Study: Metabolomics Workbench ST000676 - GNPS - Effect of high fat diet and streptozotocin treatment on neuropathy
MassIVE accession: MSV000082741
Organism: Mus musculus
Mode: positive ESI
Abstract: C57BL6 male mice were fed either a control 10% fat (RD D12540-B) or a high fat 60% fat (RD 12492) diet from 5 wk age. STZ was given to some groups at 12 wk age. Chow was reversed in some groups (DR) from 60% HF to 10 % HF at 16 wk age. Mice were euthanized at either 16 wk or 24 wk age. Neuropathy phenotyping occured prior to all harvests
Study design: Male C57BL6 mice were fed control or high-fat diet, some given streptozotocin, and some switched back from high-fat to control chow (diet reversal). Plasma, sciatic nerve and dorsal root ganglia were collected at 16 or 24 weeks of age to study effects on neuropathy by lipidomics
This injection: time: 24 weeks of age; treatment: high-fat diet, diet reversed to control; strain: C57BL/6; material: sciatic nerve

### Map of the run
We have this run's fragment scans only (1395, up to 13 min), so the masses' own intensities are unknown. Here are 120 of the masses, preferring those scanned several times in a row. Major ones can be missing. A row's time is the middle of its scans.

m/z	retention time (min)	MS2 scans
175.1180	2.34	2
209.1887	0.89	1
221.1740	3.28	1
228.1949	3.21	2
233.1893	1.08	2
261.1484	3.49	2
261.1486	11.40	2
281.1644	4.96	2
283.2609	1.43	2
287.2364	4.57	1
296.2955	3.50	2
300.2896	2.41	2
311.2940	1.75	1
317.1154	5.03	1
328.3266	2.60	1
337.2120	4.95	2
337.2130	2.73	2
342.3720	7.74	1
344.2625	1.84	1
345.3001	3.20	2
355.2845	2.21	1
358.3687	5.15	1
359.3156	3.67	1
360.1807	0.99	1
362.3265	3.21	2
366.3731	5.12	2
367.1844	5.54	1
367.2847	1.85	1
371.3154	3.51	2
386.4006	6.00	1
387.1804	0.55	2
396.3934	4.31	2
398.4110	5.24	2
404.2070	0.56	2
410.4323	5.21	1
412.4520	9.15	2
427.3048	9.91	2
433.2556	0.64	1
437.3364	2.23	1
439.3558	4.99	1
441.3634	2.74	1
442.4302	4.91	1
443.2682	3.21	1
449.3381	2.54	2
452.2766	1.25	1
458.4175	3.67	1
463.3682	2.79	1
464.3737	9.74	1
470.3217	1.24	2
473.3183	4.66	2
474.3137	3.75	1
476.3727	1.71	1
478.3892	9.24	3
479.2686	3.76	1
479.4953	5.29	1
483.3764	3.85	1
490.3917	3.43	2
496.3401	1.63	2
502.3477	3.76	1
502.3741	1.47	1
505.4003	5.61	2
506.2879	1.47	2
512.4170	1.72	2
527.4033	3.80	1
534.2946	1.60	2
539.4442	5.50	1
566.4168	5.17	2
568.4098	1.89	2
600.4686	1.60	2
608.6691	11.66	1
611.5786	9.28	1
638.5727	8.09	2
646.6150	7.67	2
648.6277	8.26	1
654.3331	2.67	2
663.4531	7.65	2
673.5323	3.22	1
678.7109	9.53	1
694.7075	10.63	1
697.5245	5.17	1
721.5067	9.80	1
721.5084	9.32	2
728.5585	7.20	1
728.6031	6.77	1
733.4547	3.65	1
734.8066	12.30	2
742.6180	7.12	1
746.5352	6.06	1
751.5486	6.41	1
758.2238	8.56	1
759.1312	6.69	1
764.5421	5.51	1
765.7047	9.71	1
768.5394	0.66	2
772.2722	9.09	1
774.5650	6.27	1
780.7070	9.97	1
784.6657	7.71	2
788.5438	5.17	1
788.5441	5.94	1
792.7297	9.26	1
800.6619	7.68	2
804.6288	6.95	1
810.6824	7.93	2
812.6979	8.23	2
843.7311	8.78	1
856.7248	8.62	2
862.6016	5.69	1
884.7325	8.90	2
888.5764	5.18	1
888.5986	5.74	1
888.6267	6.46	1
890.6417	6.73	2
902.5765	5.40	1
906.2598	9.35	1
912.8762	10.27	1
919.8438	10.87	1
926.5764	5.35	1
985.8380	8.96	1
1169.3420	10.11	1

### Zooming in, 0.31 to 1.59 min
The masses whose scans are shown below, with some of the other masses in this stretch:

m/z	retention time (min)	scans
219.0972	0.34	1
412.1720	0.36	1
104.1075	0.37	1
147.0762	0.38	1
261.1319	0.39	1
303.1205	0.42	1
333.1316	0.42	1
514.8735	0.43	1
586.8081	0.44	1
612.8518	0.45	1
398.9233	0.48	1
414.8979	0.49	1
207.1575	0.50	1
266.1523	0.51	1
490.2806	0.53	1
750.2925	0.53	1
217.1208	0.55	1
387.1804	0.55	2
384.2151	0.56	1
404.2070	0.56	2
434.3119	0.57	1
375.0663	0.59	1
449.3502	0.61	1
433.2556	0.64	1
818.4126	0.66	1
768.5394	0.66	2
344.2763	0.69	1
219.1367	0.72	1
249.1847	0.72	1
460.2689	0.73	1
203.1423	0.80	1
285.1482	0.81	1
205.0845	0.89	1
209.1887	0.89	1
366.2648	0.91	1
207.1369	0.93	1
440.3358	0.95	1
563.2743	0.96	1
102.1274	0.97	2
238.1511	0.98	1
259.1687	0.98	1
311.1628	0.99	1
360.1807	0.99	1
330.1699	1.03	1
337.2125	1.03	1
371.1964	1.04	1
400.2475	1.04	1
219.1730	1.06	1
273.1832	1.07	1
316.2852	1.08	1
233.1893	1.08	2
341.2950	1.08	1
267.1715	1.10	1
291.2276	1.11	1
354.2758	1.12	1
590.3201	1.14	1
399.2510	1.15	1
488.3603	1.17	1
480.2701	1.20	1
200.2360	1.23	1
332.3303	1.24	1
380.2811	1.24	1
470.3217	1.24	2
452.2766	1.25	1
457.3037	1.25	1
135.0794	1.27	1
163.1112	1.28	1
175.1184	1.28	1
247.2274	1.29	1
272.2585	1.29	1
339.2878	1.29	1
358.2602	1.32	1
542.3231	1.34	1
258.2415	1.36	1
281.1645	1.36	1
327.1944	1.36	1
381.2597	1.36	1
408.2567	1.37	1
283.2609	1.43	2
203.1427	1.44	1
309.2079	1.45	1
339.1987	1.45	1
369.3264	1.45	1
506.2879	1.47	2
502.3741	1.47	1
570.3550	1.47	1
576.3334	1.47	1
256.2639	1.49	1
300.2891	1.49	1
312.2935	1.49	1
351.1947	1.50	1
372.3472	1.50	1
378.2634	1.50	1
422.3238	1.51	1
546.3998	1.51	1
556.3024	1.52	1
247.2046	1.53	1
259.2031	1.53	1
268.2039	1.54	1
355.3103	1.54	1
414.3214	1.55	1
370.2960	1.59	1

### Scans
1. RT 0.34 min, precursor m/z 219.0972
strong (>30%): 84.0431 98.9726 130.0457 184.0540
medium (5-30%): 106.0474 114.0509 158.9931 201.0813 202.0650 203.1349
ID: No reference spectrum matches. No formula scored well.

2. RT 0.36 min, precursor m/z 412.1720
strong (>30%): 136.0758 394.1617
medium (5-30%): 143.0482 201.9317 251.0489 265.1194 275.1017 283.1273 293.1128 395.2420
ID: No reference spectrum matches. Tentative formulas, best first: C18H26N3O8+ 0.71. The first would be C18H25N3O8 as [M+H]+. Assuming C18H26N3O8+: fragments: 394.1617 C18H24N3O7+, 293.1128 C14H17N2O5+, 283.1273 C13H19N2O5+, 275.1017 C14H15N2O4+, 265.1194 C13H17N2O4+, 143.0482 C10H7O+, 136.0758 C8H10NO+. Neutral losses: H2O to 394.1617, C5H7NO3 to 283.1273.

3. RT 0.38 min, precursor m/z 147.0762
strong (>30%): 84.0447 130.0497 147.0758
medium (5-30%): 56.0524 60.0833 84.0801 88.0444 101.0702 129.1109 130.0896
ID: Likely Glutamine, NC(=O)CCC(N)C(=O)O (C5H10N2O3, [M+H]+). Estimated probability 0.87. Class: Carboxylic acids and derivatives.
Fragment ions: m/z 84.0447 C4H6NO+ loss of CH5NO2; m/z 101.0702 C4H9N2O+ loss of CH2O2; m/z 130.0497 C5H8NO3+ loss of NH3; m/z 147.0758 C5H11N2O3+ precursor
Chance of each structure for C5H10N2O3 [M+H]+: Glutamine, NC(=O)CCC(N)C(=O)O, p=0.87; not listed, p=0.13

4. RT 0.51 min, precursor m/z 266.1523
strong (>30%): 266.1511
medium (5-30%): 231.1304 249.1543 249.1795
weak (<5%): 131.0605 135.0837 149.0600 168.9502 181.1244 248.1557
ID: Tentative composition C13H25KNO2+. This ion alone may not settle the call.

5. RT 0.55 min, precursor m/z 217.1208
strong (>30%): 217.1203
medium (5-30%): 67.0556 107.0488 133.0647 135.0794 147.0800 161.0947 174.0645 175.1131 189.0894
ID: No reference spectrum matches. No formula scored well. Neutral losses: C2H4 to 189.0894.

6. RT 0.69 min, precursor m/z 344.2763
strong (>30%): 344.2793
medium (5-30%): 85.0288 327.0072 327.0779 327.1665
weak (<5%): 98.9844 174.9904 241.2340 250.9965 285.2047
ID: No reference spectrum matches. No formula scored well. Small ions: 85.0288 C4H5O2+.

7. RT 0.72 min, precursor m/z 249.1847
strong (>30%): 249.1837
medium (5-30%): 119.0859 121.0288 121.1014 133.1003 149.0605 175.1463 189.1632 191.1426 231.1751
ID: Composition C16H25O2+; not identified further. Estimated probability 0.99.
Fragment ions: m/z 119.0859 C9H11+ loss of C7H14O2; m/z 121.0288 C7H5O2+ loss of C9H20; m/z 121.1014 C9H13+ loss of C7H12O2; m/z 133.1003 C10H13+ loss of C6H12O2; m/z 149.0605 C9H9O2+ loss of C7H16; m/z 189.1632 C14H21+ loss of C2H4O2; m/z 191.1426 C13H19O+ loss of C3H6O; m/z 231.1751 C16H23O+ loss of H2O; m/z 249.1837 C16H25O2+ precursor

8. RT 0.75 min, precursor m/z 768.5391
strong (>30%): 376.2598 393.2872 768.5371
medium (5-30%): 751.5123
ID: Tentative composition C42H70N7O6+. This ion alone may not settle the call. Estimated probability 0.72.
Fragment ions: m/z 376.2598 C21H34N3O3+; m/z 751.5123 C42H67N6O6+ loss of NH3; m/z 768.5371 C42H70N7O6+ precursor

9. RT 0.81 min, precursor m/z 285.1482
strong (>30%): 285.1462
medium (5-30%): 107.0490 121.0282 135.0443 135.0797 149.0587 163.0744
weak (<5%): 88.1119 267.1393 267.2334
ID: Composition C18H21O3+; not identified further. Estimated probability 1.00.
Fragment ions: m/z 107.0490 C7H7O+ loss of C11H14O2; m/z 121.0282 C7H5O2+ loss of C11H16O; m/z 135.0443 C8H7O2+ loss of C10H14O; m/z 135.0797 C9H11O+ loss of C9H10O2; m/z 149.0587 C9H9O2+ loss of C9H12O; m/z 163.0744 C10H11O2+ loss of C8H10O; m/z 267.1393 C18H19O2+ loss of H2O; m/z 285.1462 C18H21O3+ precursor

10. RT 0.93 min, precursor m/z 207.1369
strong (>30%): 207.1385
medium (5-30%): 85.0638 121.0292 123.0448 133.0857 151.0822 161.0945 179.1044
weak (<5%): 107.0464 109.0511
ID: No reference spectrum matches. No formula scored well. Neutral losses: C2H4 to 179.1044, C2H6O to 161.0945. Small ions: 123.0448 C7H7O2+.

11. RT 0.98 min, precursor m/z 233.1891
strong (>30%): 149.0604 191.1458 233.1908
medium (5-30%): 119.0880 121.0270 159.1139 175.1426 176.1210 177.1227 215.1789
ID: Composition C16H25O+; not identified further. This scan alone may not settle the call.

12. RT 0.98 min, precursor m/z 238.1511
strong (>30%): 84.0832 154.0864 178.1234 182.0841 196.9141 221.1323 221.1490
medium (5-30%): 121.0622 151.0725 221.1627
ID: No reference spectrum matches. No formula scored well.

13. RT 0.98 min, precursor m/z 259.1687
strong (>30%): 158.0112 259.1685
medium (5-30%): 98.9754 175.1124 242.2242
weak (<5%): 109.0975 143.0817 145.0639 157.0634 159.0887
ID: Tentative composition C17H23O2+. This ion alone may not settle the call.

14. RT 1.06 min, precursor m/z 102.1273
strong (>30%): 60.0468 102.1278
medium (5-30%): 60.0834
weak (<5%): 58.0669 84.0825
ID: Tentative composition C6H16N+.

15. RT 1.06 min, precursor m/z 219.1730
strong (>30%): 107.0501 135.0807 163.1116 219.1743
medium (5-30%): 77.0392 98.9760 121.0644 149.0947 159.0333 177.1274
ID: Composition C15H23O+; not identified further. Estimated probability 0.99.
Fragment ions: m/z 77.0392 C6H5+ loss of C9H18O; m/z 107.0501 C7H7O+ loss of C8H16; m/z 121.0644 C8H9O+ loss of C7H14; m/z 135.0807 C9H11O+ loss of C6H12; m/z 163.1116 C11H15O+ loss of C4H8; m/z 177.1274 C12H17O+ loss of C3H6; m/z 219.1743 C15H23O+ precursor

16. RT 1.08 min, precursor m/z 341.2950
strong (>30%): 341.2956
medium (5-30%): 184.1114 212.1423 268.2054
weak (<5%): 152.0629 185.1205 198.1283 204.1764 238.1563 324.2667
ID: Likely formula C23H36N2 ([M+H]+, ion C23H37N2+). Estimated probability 0.94.
Fragment ions: m/z 184.1114 C13H14N+ loss of C10H23N; m/z 198.1283 C14H16N+ loss of C9H21N; m/z 212.1423 C15H18N+ loss of C8H19N; m/z 268.2054 C19H26N+ loss of C4H11N; m/z 324.2667 C23H34N+ loss of NH3; m/z 341.2956 C23H37N2+ precursor
Chance of each structure for C23H36N2 [M+H]+: CC1(C)CC=C(c2cc(C3CC(C)(C)NC(C)(C)C3)ccc2N)CC1, p=0.06; CCCCN=C1C(Nc2c(C(C)C)cccc2C(C)C)=C(C)CC1C, p=0.04; not listed, p=0.90

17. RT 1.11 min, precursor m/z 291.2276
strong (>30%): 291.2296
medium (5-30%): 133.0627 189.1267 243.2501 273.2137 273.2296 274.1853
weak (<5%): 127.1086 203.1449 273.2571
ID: Tentative composition C17H32NaO2+. This ion alone may not settle the call.

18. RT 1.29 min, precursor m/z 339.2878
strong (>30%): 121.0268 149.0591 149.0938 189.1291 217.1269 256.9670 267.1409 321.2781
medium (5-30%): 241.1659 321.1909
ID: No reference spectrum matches. No formula scored well. Neutral losses: H2O to 321.2781.

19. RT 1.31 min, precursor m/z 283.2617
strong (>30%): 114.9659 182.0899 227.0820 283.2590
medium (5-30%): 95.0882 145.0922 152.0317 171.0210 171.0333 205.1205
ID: Tentative composition C18H35O2+. This scan alone may not settle the call.

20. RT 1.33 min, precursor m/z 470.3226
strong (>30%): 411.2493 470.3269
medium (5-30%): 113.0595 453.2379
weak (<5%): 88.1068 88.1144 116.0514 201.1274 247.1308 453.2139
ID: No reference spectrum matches. Tentative formulas, best first: C24H44N3O6+ 0.10. Neutral losses: C3H9N to 411.2493.

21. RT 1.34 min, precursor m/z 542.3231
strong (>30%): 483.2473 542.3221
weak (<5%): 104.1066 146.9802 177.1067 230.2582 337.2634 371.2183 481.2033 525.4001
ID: Likely formula C26H50NO7P ([M+Na]+, ion C26H50NNaO7P+). Estimated probability 0.94. Class: Glycerophospholipids.
Fragment ions: m/z 104.1066 C5H14NO+; m/z 371.2183 C16H36O7P+ loss of C10H14NNa; m/z 483.2473 C23H41NaO7P+ loss of C3H9N; m/z 542.3221 C26H50NNaO7P+ precursor

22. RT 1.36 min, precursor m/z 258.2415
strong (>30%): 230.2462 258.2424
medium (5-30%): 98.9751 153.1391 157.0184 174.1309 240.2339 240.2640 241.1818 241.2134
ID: Tentative composition C15H32NO2+. This scan alone may not settle the call.

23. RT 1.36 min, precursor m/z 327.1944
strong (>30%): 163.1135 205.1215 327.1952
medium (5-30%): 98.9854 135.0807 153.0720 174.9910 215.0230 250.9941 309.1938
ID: Tentative composition C21H27O3+.

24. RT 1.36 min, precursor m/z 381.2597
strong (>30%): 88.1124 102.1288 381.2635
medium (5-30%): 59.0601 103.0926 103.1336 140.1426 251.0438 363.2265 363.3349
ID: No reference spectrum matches. No formula scored well. Small ions: 140.1426 C9H18N+, 102.1288 C6H16N+, 88.1124 C5H14N+, 59.0601 C2H7N2+.

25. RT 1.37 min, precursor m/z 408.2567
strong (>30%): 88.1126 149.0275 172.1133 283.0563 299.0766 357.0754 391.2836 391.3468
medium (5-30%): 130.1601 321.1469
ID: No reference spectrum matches. No formula scored well. Small ions: 130.1601 C8H20N+, 88.1126 C5H14N+.

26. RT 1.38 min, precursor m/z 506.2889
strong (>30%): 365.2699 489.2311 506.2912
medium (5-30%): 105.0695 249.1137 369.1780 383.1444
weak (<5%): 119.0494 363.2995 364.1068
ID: Tentative composition C24H45NO8P+. Estimated probability 0.69. Class: Glycerophospholipids.
Fragment ions: m/z 105.0695 C8H9+; m/z 249.1137 C14H17O4+; m/z 365.2699 C22H37O4+ loss of C2H8NO4P; m/z 506.2912 C24H45NO8P+ precursor

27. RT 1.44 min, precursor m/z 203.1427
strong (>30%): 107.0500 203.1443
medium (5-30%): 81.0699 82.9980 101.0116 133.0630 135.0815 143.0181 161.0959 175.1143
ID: Composition C14H19O+; not identified further. This scan alone may not settle the call.

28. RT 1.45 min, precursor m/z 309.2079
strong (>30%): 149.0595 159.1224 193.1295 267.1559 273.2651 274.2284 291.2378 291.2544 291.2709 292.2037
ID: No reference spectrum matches. No formula scored well.

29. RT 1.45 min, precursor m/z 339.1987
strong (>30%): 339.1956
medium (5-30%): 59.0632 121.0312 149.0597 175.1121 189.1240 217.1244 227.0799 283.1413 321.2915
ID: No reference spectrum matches. No formula scored well.

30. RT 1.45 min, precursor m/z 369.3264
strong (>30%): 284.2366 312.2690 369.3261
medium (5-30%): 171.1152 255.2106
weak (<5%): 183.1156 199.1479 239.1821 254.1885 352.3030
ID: Likely formula C25H40N2 ([M+H]+, ion C25H41N2+). Estimated probability 0.89.
Fragment ions: m/z 183.1156 C14H15+ loss of C11H26N2; m/z 255.2106 C19H27+ loss of C6H14N2; m/z 284.2366 C20H30N+ loss of C5H11N; m/z 312.2690 C22H34N+ loss of C3H7N; m/z 369.3261 C25H41N2+ precursor

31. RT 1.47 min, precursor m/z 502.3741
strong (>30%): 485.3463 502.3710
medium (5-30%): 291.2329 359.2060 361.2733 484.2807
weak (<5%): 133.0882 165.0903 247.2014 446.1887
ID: Tentatively CCCCCCCCCc1ccc(OCCOCCOCCOCCOCCOCCO)cc1 or a related isomer (C27H48O7, [M+NH4]+). Estimated probability 0.52.
Fragment ions: m/z 165.0903 C10H13O2+; m/z 359.2060 C18H31O7+ loss of C9H21N; m/z 485.3463 C27H49O7+ loss of NH3; m/z 502.3710 C27H52NO7+ precursor
Chance of each structure for C27H48O7 [M+NH4]+: CCCCCCCCCc1ccc(OCCOCCOCCOCCOCCOCCO)cc1, p=0.37; CCCCCCC(C)(C)c1ccc(OCCOCCOCCOCCOCCOCCO)cc1, p=0.05; CCC(C)CCC(CC)c1ccc(OCCOCCOCCOCCOCCOCCO)cc1, p=0.04; CCCCCC(C)(CC)c1ccc(OCCOCCOCCOCCOCCOCCO)cc1, p=0.03; not listed, p=0.51

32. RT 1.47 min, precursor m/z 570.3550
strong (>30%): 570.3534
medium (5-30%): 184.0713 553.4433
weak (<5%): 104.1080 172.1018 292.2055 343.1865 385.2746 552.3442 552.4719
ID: Composition C30H53NO7P+; not identified further. This scan alone may not settle the call.

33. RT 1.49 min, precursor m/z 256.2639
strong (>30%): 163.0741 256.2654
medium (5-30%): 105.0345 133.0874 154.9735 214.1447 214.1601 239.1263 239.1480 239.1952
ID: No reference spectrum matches. No formula scored well.

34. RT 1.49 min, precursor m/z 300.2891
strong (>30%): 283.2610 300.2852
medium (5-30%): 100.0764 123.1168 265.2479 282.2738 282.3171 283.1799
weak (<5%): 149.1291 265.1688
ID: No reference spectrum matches. No formula scored well. Neutral losses: NH3 to 283.2610. Small ions: 100.0764 C5H10NO+.

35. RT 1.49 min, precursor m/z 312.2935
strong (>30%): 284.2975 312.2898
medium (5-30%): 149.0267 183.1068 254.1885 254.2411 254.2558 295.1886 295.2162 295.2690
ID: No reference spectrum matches. No formula scored well. Neutral losses: CO to 284.2975.

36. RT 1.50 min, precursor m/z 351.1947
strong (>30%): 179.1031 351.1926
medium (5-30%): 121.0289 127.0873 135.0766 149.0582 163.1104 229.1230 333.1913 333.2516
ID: Tentative composition C23H27O3+. This scan alone may not settle the call.

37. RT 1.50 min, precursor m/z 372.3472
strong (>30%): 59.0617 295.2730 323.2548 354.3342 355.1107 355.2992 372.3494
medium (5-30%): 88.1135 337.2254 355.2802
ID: Tentative composition C22H46NO3+.

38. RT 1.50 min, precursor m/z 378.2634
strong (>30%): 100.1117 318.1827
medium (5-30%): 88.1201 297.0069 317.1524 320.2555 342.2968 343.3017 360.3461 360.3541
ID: Tentative composition C22H36NO4+. Estimated probability 0.76.
Fragment ions: m/z 100.1117 C6H14N+; m/z 318.1827 C19H26O4+•

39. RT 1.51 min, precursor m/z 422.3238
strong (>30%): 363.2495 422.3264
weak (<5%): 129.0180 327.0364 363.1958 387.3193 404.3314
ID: Probably CAR 16:0, C23H45NO4, as [M+Na]+. Estimated probability 0.81.
Fragment ions: m/z 363.2495 C20H36NaO4+ loss of C3H9N; m/z 422.3264 C23H45NNaO4+ precursor

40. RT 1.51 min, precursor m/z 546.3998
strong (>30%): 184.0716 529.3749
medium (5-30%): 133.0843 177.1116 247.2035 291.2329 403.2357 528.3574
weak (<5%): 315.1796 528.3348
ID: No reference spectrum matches. No formula scored well. Neutral losses: NH3 to 529.3749.

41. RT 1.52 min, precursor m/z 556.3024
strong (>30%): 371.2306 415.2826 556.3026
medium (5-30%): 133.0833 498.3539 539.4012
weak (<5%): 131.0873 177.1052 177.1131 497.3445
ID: Tentative composition C28H47NO8P+.

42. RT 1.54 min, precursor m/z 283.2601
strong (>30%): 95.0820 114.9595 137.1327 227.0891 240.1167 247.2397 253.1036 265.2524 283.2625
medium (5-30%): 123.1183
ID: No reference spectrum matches. No formula scored well. Neutral losses: 2 H2O to 247.2397.

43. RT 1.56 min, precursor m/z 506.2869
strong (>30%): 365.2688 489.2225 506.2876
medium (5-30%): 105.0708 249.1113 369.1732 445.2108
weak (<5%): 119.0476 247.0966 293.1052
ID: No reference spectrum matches. No formula scored well. Neutral losses: C2H8NO4P to 365.2688. Small ions: 105.0708 C8H9+.

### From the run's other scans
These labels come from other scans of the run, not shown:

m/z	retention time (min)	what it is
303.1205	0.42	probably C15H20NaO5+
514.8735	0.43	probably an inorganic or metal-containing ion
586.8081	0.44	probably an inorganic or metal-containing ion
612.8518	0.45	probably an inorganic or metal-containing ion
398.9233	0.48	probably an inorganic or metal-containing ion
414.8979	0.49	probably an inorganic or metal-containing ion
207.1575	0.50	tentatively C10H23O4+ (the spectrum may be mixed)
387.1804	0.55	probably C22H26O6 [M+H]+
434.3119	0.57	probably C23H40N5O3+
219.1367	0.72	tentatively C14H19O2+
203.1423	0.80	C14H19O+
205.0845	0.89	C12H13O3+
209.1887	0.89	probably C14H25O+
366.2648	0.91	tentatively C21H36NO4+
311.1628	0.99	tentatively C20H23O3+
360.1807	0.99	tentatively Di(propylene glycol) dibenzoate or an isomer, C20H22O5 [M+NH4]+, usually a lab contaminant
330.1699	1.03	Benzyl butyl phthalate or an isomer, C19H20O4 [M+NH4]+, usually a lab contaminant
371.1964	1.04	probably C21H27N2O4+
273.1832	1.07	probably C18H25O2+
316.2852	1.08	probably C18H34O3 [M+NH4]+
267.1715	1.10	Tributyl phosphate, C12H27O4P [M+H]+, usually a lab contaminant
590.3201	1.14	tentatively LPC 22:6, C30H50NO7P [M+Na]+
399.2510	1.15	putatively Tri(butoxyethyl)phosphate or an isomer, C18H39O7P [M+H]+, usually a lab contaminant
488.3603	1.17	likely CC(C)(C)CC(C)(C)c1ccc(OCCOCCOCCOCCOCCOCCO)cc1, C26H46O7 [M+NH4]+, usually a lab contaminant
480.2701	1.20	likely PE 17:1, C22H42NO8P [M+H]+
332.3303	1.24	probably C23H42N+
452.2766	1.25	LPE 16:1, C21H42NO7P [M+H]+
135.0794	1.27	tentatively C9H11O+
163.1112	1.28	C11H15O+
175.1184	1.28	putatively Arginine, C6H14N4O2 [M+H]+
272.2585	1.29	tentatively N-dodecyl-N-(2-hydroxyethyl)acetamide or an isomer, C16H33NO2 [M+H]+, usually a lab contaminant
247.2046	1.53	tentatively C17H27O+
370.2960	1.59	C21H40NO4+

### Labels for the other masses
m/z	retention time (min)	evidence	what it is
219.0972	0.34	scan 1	unknown
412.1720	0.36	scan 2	unknown
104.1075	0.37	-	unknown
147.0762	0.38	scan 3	likely Glutamine, C5H10N2O3 [M+H]+
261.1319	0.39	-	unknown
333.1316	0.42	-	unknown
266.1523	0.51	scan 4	tentatively C13H25KNO2+
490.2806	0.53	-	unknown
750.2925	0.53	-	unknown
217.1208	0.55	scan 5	unknown
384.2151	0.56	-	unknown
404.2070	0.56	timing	probably [M+NH4]+ of the molecule that gives 387.1804 (C22H26O6)
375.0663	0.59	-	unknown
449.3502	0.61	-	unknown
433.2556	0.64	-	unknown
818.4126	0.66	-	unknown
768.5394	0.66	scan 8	tentatively C42H70N7O6+
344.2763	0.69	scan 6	unknown
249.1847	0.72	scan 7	C16H25O2+
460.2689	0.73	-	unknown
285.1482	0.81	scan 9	C18H21O3+
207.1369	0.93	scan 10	unknown
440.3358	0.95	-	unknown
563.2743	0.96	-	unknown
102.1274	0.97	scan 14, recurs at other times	tentatively C6H16N+ (perhaps background, or a peak's tail)
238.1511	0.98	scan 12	unknown
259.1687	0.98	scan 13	tentatively C17H23O2+
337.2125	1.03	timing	probably [M+K]+ of the molecule that gives 316.2852 (C18H34O3)
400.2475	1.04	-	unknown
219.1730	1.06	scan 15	C15H23O+
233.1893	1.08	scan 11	probably C16H25O+
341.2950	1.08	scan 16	probably C23H36N2 [M+H]+
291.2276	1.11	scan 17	tentatively C17H32NaO2+
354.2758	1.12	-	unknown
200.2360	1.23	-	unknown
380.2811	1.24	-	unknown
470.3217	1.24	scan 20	unknown
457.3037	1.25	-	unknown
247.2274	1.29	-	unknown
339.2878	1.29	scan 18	unknown
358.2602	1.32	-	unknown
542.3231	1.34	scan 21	probably C26H50NO7P [M+Na]+
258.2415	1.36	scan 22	tentatively C15H32NO2+
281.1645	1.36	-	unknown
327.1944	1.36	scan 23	tentatively C21H27O3+
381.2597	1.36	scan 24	unknown
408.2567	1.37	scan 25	unknown
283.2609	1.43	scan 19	tentatively C18H35O2+
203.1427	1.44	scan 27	probably C14H19O+
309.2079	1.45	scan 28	unknown
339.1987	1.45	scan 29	unknown
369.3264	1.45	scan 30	probably C25H40N2 [M+H]+
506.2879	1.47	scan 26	tentatively C24H45NO8P+
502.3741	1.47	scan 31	tentatively CCCCCCCCCc1ccc(OCCOCCOCCOCCOCCOCCO)cc1 or an isomer, C27H48O7 [M+NH4]+, usually a lab contaminant
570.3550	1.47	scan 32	probably C30H53NO7P+
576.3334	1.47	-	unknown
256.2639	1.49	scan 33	unknown
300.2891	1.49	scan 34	unknown
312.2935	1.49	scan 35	unknown
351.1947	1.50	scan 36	tentatively C23H27O3+
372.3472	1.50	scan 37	tentatively C22H46NO3+
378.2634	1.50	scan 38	tentatively C22H36NO4+
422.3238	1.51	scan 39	likely CAR 16:0, C23H45NO4 [M+Na]+
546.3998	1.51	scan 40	unknown
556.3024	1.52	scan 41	tentatively C28H47NO8P+
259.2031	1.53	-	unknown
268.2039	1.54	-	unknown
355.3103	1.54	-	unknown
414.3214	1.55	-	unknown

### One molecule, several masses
- At 0.55 min, 2 masses probably come from one molecule, C22H26O6: 387.1804 [M+H]+ and 404.2070 [M+NH4]+.
- At 1.08 min, 2 masses probably come from one molecule, C18H34O3: 316.2852 [M+NH4]+ and 337.2125 [M+K]+.